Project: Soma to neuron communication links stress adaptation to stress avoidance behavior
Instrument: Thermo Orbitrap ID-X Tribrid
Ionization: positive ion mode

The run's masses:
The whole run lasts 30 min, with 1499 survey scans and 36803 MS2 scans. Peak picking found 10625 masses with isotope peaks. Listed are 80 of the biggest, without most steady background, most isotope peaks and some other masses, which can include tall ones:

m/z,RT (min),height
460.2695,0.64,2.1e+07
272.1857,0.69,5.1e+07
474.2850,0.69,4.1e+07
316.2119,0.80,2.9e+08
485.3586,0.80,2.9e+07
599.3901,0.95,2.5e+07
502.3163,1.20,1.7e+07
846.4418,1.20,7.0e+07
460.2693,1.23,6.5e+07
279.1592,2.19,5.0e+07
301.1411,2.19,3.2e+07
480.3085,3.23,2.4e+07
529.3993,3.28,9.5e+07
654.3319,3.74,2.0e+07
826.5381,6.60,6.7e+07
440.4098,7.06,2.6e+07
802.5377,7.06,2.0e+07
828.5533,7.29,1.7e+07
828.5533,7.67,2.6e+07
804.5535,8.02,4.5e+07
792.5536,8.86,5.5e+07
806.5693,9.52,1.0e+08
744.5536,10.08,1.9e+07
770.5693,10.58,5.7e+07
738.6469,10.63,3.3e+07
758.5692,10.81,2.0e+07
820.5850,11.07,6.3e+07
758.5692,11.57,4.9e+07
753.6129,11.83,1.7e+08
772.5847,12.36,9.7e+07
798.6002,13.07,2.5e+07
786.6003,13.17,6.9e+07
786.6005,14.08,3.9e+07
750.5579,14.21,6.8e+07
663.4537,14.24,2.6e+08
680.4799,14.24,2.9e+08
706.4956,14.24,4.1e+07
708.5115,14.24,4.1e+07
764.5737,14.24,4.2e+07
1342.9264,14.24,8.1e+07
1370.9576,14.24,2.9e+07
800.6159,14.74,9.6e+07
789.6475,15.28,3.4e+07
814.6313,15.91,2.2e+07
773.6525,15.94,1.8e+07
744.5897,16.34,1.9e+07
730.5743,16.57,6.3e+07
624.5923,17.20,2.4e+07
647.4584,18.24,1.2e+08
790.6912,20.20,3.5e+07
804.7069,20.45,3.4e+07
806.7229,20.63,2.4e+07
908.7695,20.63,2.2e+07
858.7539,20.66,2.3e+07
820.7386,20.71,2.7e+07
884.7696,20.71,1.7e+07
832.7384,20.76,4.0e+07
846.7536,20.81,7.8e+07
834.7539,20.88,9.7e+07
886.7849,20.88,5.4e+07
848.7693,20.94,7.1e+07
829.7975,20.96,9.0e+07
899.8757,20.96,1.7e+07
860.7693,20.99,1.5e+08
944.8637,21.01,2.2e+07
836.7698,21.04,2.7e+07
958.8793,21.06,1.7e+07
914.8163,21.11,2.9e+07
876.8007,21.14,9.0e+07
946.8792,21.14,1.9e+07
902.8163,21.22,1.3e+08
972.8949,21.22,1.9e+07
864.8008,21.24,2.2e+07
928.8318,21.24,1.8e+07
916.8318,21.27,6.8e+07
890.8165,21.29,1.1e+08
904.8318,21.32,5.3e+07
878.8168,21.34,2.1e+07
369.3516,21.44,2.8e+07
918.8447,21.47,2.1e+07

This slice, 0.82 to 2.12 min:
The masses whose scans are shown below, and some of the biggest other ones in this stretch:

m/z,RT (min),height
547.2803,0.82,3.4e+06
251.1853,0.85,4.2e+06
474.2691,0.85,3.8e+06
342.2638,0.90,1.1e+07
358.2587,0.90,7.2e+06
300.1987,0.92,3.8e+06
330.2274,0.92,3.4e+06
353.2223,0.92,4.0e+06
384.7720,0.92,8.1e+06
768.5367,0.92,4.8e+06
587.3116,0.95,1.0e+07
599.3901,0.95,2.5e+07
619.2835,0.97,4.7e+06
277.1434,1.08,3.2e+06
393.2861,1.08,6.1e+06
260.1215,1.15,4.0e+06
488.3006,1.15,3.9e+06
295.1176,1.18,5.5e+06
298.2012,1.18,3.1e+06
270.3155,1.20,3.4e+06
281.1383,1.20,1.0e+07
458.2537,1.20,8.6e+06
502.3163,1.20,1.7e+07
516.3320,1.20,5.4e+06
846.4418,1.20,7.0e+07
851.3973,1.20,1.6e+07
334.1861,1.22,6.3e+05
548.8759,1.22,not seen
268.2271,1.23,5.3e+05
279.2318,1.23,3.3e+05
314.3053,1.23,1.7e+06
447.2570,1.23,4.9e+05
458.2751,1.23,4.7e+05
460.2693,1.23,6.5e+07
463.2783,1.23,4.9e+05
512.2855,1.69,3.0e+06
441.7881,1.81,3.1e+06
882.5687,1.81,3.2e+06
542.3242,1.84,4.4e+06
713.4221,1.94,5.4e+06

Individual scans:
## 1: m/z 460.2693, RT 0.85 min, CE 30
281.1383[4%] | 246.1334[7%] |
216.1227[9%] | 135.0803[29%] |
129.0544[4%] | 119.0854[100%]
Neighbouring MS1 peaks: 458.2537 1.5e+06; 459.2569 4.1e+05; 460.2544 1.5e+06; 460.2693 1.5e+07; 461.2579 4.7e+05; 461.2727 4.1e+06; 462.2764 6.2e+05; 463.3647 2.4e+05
Level 4: C26H38NO6+.
Fragment ions:
- 281.1383 = C15H21O5+
- 246.1334 = C11H20NO5+
- 216.1227 = C10H18NO4+
- 135.0803 = C9H11O+
- 129.0544 = C6H9O3+
- 119.0854 = C9H11+

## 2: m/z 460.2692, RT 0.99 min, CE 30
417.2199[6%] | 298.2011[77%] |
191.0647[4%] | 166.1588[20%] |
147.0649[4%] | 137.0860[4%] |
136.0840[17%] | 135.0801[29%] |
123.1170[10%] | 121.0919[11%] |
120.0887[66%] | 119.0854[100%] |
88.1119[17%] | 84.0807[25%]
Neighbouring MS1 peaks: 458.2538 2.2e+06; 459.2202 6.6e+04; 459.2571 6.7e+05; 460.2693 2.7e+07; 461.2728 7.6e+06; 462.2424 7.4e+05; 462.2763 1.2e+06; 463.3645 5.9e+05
Small ions: 166.1588 C11H20N+, 135.0801 C9H11O+, 123.1170 C9H15+, 119.0854 C9H11+, 88.1119 C5H14N+, 84.0807 C5H10N+. Possible markers: 84.0807 (lysine or pipecolate immonium).

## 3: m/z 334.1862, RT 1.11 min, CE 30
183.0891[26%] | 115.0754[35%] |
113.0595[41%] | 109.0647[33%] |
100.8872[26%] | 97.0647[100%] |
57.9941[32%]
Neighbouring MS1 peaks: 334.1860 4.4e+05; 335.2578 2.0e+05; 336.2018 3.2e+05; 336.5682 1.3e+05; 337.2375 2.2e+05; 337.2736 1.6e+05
Composition C15H28NO7+; not identified further. A better scan would help confirm this. (p = 0.95).
Fragment ions:
- 183.0891 = C9H13NO3+•
- 115.0754 = C6H11O2+
- 113.0595 = C6H9O2+
- 109.0647 = C7H9O+
- 97.0647 = C6H9O+

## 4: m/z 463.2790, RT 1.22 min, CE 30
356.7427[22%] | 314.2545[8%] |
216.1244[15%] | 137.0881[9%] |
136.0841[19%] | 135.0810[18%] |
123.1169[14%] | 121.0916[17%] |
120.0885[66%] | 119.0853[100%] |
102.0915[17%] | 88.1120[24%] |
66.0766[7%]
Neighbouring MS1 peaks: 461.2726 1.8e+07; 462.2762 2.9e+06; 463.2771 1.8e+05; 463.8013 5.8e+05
Small ions: 123.1169 C9H15+, 119.0853 C9H11+, 102.0915 C5H12NO+, 88.1120 C5H14N+. The spectrum may be mixed.

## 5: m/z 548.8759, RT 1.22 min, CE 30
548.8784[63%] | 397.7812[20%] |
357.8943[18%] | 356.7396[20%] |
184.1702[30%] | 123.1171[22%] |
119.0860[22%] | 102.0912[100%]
Small ions: 123.1171 C9H15+, 102.0912 C5H12NO+.

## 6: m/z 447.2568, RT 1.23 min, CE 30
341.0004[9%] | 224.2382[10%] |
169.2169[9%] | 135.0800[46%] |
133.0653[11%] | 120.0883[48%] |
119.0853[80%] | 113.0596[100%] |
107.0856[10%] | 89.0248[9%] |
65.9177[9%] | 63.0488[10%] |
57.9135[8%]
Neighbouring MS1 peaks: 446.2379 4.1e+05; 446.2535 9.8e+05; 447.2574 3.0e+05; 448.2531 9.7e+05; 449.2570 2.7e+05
Ion C25H36NO6+, likely [M+NH4]+ of C25H32O6; structure open. What was isolated is the M+1 isotope of that ion. (p = 0.83)

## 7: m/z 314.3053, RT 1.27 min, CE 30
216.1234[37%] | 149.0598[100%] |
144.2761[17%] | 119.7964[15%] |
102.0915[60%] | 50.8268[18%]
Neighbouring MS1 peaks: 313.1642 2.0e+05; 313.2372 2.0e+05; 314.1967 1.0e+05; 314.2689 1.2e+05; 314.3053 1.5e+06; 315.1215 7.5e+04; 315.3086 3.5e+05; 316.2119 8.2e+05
Composition C19H40NO2+; not identified further. A better scan would help confirm this.

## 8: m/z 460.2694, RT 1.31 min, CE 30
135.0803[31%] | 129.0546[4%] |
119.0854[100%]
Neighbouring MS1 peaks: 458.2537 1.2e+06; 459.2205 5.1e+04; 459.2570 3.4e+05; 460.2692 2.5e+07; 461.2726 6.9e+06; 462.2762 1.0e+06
Level 4: C26H38NO6+.
Fragment ions:
- 135.0803 = C9H11O+
- 129.0546 = C6H9O3+
- 119.0854 = C9H11+

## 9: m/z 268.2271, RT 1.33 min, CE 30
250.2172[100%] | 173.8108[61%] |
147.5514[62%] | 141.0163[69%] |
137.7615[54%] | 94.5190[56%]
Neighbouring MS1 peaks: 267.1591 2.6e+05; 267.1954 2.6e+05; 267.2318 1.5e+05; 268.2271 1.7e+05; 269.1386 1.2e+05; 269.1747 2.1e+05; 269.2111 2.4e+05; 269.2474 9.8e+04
Ion formula probably C16H30NO2+. Much of the strong signal is not assigned to this ion.

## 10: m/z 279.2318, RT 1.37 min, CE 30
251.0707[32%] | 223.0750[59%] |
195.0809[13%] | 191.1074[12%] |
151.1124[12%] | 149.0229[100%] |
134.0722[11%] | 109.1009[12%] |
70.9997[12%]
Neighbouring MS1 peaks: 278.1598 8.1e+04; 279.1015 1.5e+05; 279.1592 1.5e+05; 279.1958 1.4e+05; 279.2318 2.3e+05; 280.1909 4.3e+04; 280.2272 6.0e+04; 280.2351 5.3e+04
Composition C18H31O2+; not identified further. A better scan would help confirm this. Much of the strong signal is not assigned to this ion. The spectrum may be mixed.

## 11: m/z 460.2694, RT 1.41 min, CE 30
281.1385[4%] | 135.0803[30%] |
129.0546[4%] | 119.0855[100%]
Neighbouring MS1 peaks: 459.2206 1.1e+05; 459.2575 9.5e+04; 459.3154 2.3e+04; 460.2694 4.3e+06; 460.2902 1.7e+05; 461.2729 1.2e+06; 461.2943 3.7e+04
Formula only (level 4): ion C26H38NO6+; adduct uncertain.
Fragment ions:
- 281.1385 = C15H21O5+
- 135.0803 = C9H11O+
- 129.0546 = C6H9O3+
- 119.0855 = C9H11+

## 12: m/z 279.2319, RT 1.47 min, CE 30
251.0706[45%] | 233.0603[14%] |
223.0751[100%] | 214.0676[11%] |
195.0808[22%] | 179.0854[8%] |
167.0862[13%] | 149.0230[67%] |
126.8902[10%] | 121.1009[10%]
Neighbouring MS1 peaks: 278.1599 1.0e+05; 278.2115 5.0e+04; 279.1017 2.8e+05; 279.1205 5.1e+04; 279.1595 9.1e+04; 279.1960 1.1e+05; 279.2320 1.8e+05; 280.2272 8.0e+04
Composition C18H31O2+; not identified further. A better scan would help confirm this. Much of the strong signal is not assigned to this ion. The spectrum may be mixed.

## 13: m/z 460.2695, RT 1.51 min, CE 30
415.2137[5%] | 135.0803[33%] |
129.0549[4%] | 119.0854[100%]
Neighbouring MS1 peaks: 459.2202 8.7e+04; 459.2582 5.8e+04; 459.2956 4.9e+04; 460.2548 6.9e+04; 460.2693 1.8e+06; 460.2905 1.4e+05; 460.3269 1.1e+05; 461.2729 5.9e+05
Ion formula probably C26H38NO6+. A better scan would help confirm this. (p = 0.71).
Fragment ions:
- 135.0803 = C9H11O+
- 129.0549 = C6H9O3+
- 119.0854 = C9H11+

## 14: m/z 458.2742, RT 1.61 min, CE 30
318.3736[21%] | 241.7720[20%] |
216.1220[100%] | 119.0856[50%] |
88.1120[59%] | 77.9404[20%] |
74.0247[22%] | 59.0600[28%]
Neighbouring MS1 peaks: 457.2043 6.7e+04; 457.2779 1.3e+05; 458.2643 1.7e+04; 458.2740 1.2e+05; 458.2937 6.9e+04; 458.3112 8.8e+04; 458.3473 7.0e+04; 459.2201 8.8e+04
Tentative formulas, best first: C22H37N5NaO4+, score 0.08. Small ions: 119.0856 C9H11+, 88.1120 C5H14N+, 59.0600 C2H7N2+. The spectrum may be mixed.

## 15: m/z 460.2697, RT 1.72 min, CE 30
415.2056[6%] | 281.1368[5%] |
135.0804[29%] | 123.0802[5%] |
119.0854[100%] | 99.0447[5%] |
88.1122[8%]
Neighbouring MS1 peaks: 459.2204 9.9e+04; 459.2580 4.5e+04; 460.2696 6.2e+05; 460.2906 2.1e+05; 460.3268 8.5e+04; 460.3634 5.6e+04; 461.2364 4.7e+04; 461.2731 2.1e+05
Ion formula probably C26H38NO6+. A better scan would help confirm this. (p = 0.71).
Fragment ions:
- 135.0804 = C9H11O+
- 123.0802 = C8H11O+
- 119.0854 = C9H11+
- 99.0447 = C5H7O2+
- 88.1122 = C5H14N+

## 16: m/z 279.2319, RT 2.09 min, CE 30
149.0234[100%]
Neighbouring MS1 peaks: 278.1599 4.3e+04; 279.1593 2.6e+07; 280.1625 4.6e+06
Ion formula probably C18H31O2+. Another ion of the same compound would help confirm this. Much of the strong signal is not assigned to this ion. The spectrum may be mixed.

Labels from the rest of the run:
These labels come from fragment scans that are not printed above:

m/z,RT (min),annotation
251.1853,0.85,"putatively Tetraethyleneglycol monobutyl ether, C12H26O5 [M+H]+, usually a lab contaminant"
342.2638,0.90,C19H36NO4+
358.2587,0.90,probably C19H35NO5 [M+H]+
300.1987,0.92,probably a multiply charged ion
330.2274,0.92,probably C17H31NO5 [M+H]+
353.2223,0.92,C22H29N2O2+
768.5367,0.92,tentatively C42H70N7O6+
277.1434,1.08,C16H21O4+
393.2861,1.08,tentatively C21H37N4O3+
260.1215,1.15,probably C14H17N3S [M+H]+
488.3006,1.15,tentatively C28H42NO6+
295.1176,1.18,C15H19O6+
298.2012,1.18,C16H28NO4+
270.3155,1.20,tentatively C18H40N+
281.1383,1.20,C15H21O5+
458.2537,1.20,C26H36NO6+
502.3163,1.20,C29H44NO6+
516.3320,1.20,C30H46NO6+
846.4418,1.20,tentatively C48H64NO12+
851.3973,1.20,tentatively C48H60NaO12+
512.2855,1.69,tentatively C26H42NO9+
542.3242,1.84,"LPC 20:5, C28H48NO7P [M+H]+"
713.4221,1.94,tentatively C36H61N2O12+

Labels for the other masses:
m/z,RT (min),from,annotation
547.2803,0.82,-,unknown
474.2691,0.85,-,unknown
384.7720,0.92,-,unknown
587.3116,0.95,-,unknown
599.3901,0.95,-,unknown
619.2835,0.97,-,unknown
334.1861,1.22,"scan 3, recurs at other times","probably C15H28NO7+ (perhaps background, or a peak's tail)"
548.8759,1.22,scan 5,unknown
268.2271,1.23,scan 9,tentatively C16H30NO2+ (the spectrum may be mixed)
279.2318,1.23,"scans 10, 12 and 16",probably C18H31O2+ (the spectrum may be mixed)
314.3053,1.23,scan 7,probably C19H40NO2+
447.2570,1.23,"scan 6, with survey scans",probably an isotope peak of 446.2537
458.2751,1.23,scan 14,unknown
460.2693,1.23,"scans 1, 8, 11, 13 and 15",C26H38NO6+
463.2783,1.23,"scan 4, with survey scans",probably an isotope peak of 460.2693
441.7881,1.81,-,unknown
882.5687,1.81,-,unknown